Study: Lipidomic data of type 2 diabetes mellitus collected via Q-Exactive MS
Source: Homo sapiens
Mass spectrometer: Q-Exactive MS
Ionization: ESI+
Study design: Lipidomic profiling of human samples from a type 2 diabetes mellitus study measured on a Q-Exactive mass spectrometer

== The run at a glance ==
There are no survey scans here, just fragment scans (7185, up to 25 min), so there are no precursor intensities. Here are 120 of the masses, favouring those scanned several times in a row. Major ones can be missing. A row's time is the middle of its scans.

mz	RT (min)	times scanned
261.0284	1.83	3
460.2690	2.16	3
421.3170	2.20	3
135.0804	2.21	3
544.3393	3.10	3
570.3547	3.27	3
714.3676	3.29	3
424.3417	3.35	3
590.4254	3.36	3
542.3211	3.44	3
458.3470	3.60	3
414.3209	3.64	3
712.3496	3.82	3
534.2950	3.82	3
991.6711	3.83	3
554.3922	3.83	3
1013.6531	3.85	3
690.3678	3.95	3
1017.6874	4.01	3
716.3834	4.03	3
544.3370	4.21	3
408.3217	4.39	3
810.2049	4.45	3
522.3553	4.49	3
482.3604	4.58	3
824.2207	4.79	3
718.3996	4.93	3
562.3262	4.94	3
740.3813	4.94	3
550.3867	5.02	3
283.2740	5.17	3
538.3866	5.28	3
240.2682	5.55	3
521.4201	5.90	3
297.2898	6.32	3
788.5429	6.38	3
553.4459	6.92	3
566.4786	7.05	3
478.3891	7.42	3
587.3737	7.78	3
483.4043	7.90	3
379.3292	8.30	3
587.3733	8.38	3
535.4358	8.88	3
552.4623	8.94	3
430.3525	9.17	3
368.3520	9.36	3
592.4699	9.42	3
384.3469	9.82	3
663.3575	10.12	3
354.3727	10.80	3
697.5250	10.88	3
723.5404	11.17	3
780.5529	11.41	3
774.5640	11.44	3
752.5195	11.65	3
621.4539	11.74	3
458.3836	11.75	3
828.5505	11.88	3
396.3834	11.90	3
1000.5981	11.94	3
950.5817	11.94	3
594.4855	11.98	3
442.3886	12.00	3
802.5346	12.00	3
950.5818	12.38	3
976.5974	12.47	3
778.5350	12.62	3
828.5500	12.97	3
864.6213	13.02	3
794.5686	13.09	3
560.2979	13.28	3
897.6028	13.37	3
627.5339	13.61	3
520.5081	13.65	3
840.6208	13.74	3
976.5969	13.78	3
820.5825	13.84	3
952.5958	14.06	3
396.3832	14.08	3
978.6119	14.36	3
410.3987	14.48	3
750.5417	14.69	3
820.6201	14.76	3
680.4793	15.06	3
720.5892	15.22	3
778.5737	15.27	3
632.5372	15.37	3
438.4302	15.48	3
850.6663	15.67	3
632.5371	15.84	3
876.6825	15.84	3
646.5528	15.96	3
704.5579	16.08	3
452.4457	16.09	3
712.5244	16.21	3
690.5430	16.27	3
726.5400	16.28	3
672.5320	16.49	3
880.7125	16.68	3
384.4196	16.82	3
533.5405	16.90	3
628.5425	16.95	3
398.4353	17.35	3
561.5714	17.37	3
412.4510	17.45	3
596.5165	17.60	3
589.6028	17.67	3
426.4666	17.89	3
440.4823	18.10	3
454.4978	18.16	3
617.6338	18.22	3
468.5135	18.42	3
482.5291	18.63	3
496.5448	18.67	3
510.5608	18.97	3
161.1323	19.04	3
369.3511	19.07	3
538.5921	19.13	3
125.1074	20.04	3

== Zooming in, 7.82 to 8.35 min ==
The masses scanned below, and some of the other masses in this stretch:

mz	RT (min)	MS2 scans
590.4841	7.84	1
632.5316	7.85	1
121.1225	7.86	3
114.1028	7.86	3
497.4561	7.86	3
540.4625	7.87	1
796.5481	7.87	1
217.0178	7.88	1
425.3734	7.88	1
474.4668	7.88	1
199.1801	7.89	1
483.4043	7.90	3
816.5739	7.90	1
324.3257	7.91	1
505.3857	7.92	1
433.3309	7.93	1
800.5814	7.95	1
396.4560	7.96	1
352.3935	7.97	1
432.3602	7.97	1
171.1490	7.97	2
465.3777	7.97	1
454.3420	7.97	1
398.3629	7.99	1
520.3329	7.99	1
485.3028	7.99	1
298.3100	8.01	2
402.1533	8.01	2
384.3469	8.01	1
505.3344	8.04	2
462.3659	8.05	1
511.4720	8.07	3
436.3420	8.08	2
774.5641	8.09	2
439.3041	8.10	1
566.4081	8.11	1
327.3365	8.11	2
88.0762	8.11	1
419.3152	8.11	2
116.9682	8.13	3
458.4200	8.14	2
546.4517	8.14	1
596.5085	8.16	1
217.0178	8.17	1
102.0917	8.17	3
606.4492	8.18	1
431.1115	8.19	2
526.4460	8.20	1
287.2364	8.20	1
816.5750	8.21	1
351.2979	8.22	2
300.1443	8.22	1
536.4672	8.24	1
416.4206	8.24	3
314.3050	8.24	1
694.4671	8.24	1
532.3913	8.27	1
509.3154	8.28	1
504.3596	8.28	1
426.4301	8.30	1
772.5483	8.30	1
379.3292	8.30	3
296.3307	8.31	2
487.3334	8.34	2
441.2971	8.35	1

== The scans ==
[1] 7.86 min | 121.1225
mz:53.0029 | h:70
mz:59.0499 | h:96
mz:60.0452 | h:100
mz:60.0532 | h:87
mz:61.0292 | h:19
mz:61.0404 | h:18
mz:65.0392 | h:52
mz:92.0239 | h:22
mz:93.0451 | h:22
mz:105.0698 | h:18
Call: No annotation.

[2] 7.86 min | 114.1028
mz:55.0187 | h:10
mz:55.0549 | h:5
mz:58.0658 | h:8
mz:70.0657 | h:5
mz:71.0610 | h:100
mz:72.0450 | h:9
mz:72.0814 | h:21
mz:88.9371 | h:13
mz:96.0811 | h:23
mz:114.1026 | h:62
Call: Ion C5H12N3+, likely [M+H]+ of C5H11N3; structure open. (p = 0.73).
Fragment ions: 55.0549: C4H7+ | 58.0658: C3H8N+ | 70.0657: C4H8N+ | 71.0610: C3H7N2+ | 72.0814: C4H10N+ | 114.1026: precursor

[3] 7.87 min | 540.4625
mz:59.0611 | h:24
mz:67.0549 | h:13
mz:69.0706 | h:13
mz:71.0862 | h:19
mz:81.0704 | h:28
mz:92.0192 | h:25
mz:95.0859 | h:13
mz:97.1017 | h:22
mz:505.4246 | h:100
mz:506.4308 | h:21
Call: Tentative composition C32H62NO5+.

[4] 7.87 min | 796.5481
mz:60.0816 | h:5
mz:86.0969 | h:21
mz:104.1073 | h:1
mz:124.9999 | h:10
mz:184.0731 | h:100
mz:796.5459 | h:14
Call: Ion C44H79NO9P+, likely [M+H]+ of C44H78NO9P; structure open. (p = 0.80). Class: Glycerophospholipids.
Fragment ions: 60.0816: C3H10N+ | 86.0969: C5H12N+ | 124.9999: C2H6O4P+ | 184.0731: C5H15NO4P+ | 796.5459: precursor

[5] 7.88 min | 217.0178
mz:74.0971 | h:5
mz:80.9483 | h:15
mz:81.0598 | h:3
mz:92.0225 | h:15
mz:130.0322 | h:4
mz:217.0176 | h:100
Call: Reads as inorganic or metal-containing ion. This scan alone may not settle the call. (p = 0.78)

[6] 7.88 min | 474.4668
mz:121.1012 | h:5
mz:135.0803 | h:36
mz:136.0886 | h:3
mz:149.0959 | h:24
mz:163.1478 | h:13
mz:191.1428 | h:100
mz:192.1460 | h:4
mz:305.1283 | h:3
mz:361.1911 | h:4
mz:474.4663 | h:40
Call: By mass alone: 135.0803 C9H11O+, 121.1012 C9H13+.

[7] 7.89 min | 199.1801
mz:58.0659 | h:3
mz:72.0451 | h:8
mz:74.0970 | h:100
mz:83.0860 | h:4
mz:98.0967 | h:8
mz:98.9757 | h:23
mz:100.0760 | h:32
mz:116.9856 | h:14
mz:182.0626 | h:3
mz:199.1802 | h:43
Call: Ion C11H23N2O+, likely [M+H]+ of C11H22N2O; structure open. (p = 0.97).
Fragment ions: 72.0451: C3H6NO+ | 74.0970: C4H12N+ | 98.0967: C6H12N+ | 100.0760: C5H10NO+ | 199.1802: precursor
Ranked candidates for C11H22N2O [M+H]+: 3-cyclohexyl-1,1-diethylurea, CCN(CC)C(=O)NC1CCCCC1 14% | other 86%

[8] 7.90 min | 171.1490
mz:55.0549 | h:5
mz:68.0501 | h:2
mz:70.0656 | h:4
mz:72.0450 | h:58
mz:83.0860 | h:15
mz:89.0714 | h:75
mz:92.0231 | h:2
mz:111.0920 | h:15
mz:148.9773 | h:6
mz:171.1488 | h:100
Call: Ion C9H19N2O+, likely [M+H]+ of C9H18N2O; structure open. (p = 0.92).
Fragment ions: 55.0549: C4H7+ | 70.0656: C4H8N+ | 72.0450: C3H6NO+ | 83.0860: C6H11+ | 89.0714: C3H9N2O+ | 111.0920: C6H11N2+ | 171.1488: precursor
Ranked candidates for C9H18N2O [M+H]+: 3-Cyclohexyl-1,1-dimethylurea, CN(C)C(=O)NC1CCCCC1 28% | other 72%

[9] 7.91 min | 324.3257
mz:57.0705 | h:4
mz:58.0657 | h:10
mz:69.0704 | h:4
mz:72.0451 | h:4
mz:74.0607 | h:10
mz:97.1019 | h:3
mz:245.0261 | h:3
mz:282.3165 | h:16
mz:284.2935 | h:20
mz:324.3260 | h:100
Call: The ion is C21H42NO+. (p = 0.99).
Fragment ions: 57.0705: C4H9+ | 58.0657: C3H8N+ | 69.0704: C5H9+ | 72.0451: C3H6NO+ | 74.0607: C3H8NO+ | 97.1019: C7H13+ | 282.3165: C19H40N+ | 324.3260: precursor

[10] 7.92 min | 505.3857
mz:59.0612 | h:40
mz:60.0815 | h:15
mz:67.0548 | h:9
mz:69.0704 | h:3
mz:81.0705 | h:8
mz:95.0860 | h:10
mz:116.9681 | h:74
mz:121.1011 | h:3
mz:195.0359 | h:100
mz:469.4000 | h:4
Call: By mass alone: 95.0860 C7H11+, 81.0705 C6H9+, 67.0548 C5H7+.

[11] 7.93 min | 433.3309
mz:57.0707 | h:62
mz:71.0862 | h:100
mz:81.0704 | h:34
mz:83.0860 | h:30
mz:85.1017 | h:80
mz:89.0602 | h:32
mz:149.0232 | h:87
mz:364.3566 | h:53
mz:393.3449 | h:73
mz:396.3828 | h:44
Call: Ion C27H45O4+, likely [M+H]+ of C27H44O4; structure open. (p = 0.74).
Fragment ions: 57.0707: C4H9+ | 71.0862: C5H11+ | 81.0704: C6H9+ | 83.0860: C6H11+ | 85.1017: C6H13+ | 149.0232: C8H5O3+

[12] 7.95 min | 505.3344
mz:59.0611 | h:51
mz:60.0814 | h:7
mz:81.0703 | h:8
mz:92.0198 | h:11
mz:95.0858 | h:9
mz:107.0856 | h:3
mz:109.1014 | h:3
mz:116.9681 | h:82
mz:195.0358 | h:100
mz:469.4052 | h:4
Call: By mass alone: 95.0858 C7H11+, 81.0703 C6H9+, 60.0814 C3H10N+.

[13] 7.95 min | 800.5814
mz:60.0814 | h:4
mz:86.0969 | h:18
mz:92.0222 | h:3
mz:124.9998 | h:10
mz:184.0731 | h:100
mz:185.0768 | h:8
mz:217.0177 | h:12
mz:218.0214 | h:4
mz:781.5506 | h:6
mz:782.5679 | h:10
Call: Tentative composition C44H83NO9P+. (p = 0.88).
Fragment ions: 86.0969: C5H12N+ | 124.9998: C2H6O4P+ | 184.0731: C5H15NO4P+

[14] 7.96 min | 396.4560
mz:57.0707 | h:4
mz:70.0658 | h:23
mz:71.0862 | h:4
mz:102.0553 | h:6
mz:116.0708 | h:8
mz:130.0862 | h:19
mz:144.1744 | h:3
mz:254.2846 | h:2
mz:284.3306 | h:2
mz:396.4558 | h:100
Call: Ion C27H58N+, likely [M+H]+ of C27H57N; structure open.

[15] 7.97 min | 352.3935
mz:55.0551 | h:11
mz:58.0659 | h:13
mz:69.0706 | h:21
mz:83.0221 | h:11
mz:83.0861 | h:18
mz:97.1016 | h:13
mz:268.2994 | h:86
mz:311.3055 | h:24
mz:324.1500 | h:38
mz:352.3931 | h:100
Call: Ion C24H50N+, likely [M+H]+ of C24H49N; structure open.

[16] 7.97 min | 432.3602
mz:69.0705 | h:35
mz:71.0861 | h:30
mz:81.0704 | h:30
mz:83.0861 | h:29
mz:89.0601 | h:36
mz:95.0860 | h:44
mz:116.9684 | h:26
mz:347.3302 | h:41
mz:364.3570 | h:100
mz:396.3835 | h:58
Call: By mass alone: 95.0860 C7H11+, 89.0601 C4H9O2+, 83.0861 C6H11+, 81.0704 C6H9+, 71.0861 C5H11+, 69.0705 C5H9+.

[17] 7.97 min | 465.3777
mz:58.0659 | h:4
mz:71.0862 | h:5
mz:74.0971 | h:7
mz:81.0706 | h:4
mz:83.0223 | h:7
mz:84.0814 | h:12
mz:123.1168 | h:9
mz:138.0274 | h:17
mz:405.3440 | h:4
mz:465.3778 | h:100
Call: By mass alone: 123.1168 C9H15+, 84.0814 C5H10N+, 71.0862 C5H11+.

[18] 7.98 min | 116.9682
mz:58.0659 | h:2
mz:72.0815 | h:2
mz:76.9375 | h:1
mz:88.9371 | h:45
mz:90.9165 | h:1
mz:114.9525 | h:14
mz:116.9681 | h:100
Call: Reads as inorganic or metal-containing ion. (p = 0.80)

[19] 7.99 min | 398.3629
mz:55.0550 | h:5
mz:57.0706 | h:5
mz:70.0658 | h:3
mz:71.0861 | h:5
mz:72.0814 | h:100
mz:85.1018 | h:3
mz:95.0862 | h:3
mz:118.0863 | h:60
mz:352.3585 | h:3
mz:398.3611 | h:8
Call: Tentatively 2-(octadecanoylamino)hexanoic acid, CCCCCCCCCCCCCCCCCC(=O)NC(CCCC)C(=O)O or a related isomer (C24H47NO3, [M+H]+). (p = 0.52).
Fragment ions: 55.0550: C4H7+ | 57.0706: C4H9+ | 71.0861: C5H11+ | 72.0814: C4H10N+ | 118.0863: C5H12NO2+ | 398.3611: precursor

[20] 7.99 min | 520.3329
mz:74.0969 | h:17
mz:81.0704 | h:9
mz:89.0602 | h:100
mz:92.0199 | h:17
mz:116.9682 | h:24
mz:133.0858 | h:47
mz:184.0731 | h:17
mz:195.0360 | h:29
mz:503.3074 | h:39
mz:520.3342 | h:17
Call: Tentatively undecaethylene glycol, OCCOCCOCCOCCOCCOCCOCCOCCOCCOCCOCCO (C22H46O12, [M+NH4]+). (p = 0.58).
Fragment ions: 81.0704: C6H9+ | 89.0602: C4H9O2+ | 133.0858: C6H13O3+ | 503.3074: C22H47O12+ | 520.3342: precursor
Ranked candidates for C22H46O12 [M+NH4]+: undecaethylene glycol, OCCOCCOCCOCCOCCOCCOCCOCCOCCOCCOCCO 58% | other 42%

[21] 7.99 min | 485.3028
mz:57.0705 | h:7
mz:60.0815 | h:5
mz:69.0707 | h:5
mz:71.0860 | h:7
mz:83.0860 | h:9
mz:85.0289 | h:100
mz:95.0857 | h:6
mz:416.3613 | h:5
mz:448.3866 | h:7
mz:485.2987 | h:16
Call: Candidate ion formulas, none certain: C26H46O6P+, score 0.49; C25H45N2O5S+, score 0.08. By mass alone: 95.0857 C7H11+, 85.0289 C4H5O2+, 83.0860 C6H11+, 71.0860 C5H11+, 57.0705 C4H9+.

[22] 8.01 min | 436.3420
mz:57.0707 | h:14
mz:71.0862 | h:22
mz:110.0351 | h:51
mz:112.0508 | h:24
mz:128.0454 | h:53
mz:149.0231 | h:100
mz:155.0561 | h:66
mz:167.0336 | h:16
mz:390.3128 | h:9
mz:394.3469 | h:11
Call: Tentatively Diisononyl phthalate, CC(C)CCCCCCOC(=O)c1ccccc1C(=O)OCCCCCCC(C)C or a related isomer (C26H42O4, [M+NH4]+).

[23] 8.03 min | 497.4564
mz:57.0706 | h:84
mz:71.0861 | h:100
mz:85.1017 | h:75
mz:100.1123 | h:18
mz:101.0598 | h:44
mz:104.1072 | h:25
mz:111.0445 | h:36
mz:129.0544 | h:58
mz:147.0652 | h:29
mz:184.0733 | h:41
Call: By mass alone: 111.0445 C6H7O2+, 104.1072 C5H14NO+, 101.0598 C5H9O2+, 100.1123 C6H14N+, 85.1017 C6H13+, 71.0861 C5H11+.

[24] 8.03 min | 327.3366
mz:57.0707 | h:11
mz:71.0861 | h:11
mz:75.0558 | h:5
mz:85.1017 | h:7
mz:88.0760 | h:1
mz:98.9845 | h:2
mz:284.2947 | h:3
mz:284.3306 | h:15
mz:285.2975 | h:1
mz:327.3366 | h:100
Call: Ion C20H43N2O+, likely [M+H]+ of C20H42N2O; structure open. (p = 0.97).
Fragment ions: 57.0707: C4H9+ | 71.0861: C5H11+ | 75.0558: C2H7N2O+ | 85.1017: C6H13+ | 88.0760: C4H10NO+ | 284.2947: C18H38NO+ | 327.3366: precursor
Ranked candidates for C20H42N2O [M+H]+: 1-methyl-1-octadecylurea, CCCCCCCCCCCCCCCCCCN(C)C(N)=O 8% | nonadecylurea, CCCCCCCCCCCCCCCCCCCNC(N)=O 3% | other 89%

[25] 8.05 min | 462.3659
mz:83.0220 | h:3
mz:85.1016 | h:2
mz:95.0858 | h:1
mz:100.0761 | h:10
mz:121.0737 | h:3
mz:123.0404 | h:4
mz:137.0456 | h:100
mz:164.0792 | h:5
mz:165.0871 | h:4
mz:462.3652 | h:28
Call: By mass alone: 137.0456 C5H5N4O+, 100.0761 C5H10NO+.

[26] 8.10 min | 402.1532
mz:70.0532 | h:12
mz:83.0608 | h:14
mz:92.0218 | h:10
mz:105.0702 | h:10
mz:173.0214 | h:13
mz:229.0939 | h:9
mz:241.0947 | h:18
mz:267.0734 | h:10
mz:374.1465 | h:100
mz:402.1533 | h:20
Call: Candidate ion formulas, none certain: C15H22ClN9NaO+, score 0.40. By mass alone: 105.0702 C8H9+, 83.0608 C4H7N2+.

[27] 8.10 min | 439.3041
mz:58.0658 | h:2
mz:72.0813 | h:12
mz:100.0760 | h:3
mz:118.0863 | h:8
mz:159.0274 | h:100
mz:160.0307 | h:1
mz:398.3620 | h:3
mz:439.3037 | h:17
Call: By mass alone: 118.0863 C5H12NO2+, 72.0813 C4H10N+.

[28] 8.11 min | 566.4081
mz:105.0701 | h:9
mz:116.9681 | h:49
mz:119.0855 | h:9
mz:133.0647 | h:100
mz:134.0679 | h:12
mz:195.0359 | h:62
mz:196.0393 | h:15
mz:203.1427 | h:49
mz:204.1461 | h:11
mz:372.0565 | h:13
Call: By mass alone: 133.0647 C9H9O+, 119.0855 C9H11+, 105.0701 C8H9+.

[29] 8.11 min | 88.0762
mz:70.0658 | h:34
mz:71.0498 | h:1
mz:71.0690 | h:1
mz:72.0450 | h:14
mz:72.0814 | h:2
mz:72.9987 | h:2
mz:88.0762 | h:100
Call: Ion C4H10NO+, likely [M+H]+ of C4H9NO; structure open. (p = 0.83).
Fragment ions: 70.0658: C4H8N+ | 72.0450: C3H6NO+ | 88.0762: precursor

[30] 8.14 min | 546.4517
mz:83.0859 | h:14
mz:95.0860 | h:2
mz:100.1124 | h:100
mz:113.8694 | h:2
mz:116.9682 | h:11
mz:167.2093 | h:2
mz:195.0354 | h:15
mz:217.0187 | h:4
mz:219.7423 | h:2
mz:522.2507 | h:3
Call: Candidate ion formulas, none certain: C34H60NO4+, score 0.76. Assuming C34H60NO4+: fragment formulas: 100.1124 C6H14N+, 83.0859 C6H11+.

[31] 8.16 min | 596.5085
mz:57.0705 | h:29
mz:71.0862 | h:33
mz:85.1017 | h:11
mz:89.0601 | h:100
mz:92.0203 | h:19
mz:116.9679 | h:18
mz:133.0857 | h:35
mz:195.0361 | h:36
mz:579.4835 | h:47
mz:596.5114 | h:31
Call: Tentatively CCCCCCCCCCCCCCCCCCOCCOCCOCCOCCOCCOCCOCCO or a related isomer (C32H66O8, [M+NH4]+). (p = 0.63).
Fragment ions: 57.0705: C4H9+ | 71.0862: C5H11+ | 85.1017: C6H13+ | 579.4835: C32H67O8+ | 596.5114: precursor

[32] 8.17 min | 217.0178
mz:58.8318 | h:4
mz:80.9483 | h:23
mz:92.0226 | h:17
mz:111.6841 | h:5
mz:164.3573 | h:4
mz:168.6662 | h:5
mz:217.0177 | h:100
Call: Reads as inorganic or metal-containing ion. This scan alone may not settle the call. (p = 0.78)

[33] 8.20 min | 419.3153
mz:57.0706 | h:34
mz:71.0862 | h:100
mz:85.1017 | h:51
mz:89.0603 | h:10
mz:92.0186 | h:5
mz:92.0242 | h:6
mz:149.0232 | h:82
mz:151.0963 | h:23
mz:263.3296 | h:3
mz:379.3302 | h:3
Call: Ion C26H43O4+, likely [M+H]+ of C26H42O4; structure open. (p = 0.96).
Fragment ions: 57.0706: C4H9+ | 71.0862: C5H11+ | 85.1017: C6H13+ | 149.0232: C8H5O3+ | 151.0963: C6H15O4+

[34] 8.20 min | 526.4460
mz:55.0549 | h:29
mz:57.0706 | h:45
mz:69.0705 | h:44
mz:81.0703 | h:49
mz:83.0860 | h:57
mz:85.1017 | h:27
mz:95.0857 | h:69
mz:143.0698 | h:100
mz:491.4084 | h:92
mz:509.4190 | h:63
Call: Ion C31H60NO5+, likely [M+NH4]+ of C31H56O5; structure open. (p = 0.73).
Fragment ions: 55.0549: C4H7+ | 57.0706: C4H9+ | 69.0705: C5H9+ | 81.0703: C6H9+ | 83.0860: C6H11+ | 85.1017: C6H13+ | 95.0857: C7H11+ | 143.0698: C7H11O3+

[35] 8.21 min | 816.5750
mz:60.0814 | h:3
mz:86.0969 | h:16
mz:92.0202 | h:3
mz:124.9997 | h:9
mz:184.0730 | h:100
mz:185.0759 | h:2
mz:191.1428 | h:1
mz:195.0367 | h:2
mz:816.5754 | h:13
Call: Tentative composition C44H83NO10P+. (p = 0.81). Class: Glycerophospholipids.
Fragment ions: 86.0969: C5H12N+ | 124.9997: C2H6O4P+ | 184.0730: C5H15NO4P+ | 816.5754: precursor

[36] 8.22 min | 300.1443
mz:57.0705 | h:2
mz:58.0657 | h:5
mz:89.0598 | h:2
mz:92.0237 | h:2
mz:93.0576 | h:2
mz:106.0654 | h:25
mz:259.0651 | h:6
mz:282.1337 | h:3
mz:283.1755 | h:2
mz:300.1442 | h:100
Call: Tentative composition C14H22NO6+. This scan alone may not settle the call. (p = 0.77).
Fragment ions: 57.0705: C4H9+ | 58.0657: C3H8N+ | 89.0598: C4H9O2+ | 106.0654: C7H8N+ | 282.1337: C14H20NO5+ | 300.1442: precursor

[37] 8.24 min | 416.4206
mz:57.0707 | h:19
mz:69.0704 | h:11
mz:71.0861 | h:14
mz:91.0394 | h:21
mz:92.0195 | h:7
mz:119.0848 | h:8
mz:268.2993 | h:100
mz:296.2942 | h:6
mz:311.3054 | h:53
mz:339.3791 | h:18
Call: By mass alone: 91.0394 C3H7O3+, 71.0861 C5H11+, 69.0704 C5H9+.

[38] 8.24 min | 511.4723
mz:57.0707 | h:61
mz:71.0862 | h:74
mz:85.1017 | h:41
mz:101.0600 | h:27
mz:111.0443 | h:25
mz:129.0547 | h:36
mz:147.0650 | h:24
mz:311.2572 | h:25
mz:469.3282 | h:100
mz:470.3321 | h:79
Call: The ion is C32H63O4+. (p = 0.99).
Fragment ions: 57.0707: C4H9+ | 71.0862: C5H11+ | 85.1017: C6H13+ | 101.0600: C5H9O2+ | 111.0443: C6H7O2+ | 129.0547: C6H9O3+ | 147.0650: C6H11O4+

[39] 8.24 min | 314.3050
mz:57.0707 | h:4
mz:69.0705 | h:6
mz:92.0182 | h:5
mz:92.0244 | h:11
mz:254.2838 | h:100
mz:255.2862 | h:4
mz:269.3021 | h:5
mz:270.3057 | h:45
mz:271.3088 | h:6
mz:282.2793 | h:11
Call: Ion C19H40NO2+, likely [M+H]+ of C19H39NO2; structure open. (p = 0.73).
Fragment ions: 57.0707: C4H9+ | 69.0705: C5H9+ | 254.2838: C17H36N+ | 282.2793: C18H36NO+

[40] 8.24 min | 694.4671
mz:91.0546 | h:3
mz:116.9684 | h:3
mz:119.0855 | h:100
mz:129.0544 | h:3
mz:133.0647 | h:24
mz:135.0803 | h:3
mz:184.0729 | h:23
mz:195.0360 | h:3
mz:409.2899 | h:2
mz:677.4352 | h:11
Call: By mass alone: 133.0647 C9H9O+, 119.0855 C9H11+.

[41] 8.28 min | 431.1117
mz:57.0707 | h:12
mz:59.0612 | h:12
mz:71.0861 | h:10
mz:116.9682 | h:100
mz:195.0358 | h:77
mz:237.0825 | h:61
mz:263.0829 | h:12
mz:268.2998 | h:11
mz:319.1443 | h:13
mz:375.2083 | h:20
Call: By mass alone: 71.0861 C5H11+.

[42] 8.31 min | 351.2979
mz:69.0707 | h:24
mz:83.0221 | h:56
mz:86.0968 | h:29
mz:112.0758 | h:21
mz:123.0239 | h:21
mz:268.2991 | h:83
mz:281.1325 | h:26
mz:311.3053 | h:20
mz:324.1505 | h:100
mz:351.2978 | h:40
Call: By mass alone: 112.0758 C6H10NO+, 86.0968 C5H12N+.

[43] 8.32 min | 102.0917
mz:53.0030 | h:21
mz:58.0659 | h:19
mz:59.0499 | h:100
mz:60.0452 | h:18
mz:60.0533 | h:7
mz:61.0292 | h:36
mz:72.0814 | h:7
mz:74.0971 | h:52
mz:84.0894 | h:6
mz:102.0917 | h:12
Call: Tentative composition C5H12NO+. (p = 0.90).
Fragment ions: 58.0659: C3H8N+ | 59.0499: C3H7O+ | 60.0452: C2H6NO+ | 72.0814: C4H10N+ | 74.0971: C4H12N+ | 102.0917: precursor

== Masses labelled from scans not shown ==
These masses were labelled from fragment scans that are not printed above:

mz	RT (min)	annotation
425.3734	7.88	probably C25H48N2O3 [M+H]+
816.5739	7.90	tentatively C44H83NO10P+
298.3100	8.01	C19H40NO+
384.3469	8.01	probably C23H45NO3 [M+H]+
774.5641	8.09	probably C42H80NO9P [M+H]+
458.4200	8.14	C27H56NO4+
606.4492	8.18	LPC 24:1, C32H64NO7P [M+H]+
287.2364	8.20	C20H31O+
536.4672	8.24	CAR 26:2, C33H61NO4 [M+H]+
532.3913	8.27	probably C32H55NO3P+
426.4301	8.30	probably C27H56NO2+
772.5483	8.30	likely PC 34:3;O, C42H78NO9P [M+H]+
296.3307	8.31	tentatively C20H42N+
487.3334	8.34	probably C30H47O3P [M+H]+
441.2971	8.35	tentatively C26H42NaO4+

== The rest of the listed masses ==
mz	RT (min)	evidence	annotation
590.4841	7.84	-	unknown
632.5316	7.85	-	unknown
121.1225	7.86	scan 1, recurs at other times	unknown (perhaps background, or a peak's tail)
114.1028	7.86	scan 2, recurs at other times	probably C5H11N3 [M+H]+ (perhaps background, or a peak's tail)
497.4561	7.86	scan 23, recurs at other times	unknown (perhaps background, or a peak's tail)
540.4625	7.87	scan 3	tentatively C32H62NO5+
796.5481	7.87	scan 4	probably C44H78NO9P [M+H]+
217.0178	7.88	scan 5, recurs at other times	probably an inorganic or metal-containing ion (perhaps background, or a peak's tail)
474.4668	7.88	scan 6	unknown
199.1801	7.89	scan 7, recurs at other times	probably C11H22N2O [M+H]+ (perhaps background, or a peak's tail)
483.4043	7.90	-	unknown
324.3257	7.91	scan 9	C21H42NO+
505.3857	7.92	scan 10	unknown
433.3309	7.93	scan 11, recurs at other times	probably C27H44O4 [M+H]+ (perhaps background, or a peak's tail)
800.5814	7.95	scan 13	tentatively C44H83NO9P+
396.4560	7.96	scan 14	probably C27H57N [M+H]+
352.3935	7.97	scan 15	probably C24H49N [M+H]+
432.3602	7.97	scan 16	unknown
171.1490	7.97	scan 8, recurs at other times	probably C9H18N2O [M+H]+ (perhaps background, or a peak's tail)
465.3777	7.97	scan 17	unknown
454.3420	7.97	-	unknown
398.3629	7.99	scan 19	tentatively 2-(octadecanoylamino)hexanoic acid or an isomer, C24H47NO3 [M+H]+
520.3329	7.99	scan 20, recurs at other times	tentatively undecaethylene glycol, C22H46O12 [M+NH4]+, usually a lab contaminant (perhaps background, or a peak's tail)
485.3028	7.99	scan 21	unknown
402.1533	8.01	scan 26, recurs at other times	unknown (perhaps background, or a peak's tail)
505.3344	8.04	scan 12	unknown
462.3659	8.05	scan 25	unknown
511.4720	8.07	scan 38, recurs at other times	C32H63O4+ (perhaps background, or a peak's tail)
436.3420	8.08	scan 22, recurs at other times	tentatively Diisononyl phthalate or an isomer, C26H42O4 [M+NH4]+, usually a lab contaminant (perhaps background, or a peak's tail)
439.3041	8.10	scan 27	unknown
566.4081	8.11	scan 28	unknown
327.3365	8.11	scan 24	probably C20H42N2O [M+H]+
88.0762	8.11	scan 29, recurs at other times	probably C4H9NO [M+H]+ (perhaps background, or a peak's tail)
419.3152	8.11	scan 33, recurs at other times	probably C26H42O4 [M+H]+ (perhaps background, or a peak's tail)
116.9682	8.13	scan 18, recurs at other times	probably an inorganic or metal-containing ion (perhaps background, or a peak's tail)
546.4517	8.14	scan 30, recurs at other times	unknown (perhaps background, or a peak's tail)
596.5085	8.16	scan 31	tentatively CCCCCCCCCCCCCCCCCCOCCOCCOCCOCCOCCOCCOCCO or an isomer, C32H66O8 [M+NH4]+, usually a lab contaminant
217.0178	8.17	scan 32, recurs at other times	probably an inorganic or metal-containing ion (perhaps background, or a peak's tail)
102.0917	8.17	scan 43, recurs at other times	tentatively C5H12NO+ (perhaps background, or a peak's tail)
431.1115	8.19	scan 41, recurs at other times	unknown (perhaps background, or a peak's tail)
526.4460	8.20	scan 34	probably C31H56O5 [M+NH4]+
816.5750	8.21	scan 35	tentatively C44H83NO10P+
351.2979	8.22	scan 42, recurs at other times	unknown (perhaps background, or a peak's tail)
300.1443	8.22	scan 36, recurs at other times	tentatively C14H22NO6+ (perhaps background, or a peak's tail)
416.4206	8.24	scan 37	unknown
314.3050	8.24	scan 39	probably C19H39NO2 [M+H]+
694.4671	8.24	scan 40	unknown
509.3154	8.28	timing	probably [M+Na]+ of the molecule that gives 487.3334 (C30H47O3P)
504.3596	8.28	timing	probably [M+NH4]+ of the molecule that gives 487.3334 (C30H47O3P)
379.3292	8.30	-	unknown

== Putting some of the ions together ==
- At 8.34 min, 3 masses probably come from one molecule, C30H47O3P: 487.3334 [M+H]+, 509.3154 [M+Na]+ and 504.3596 [M+NH4]+.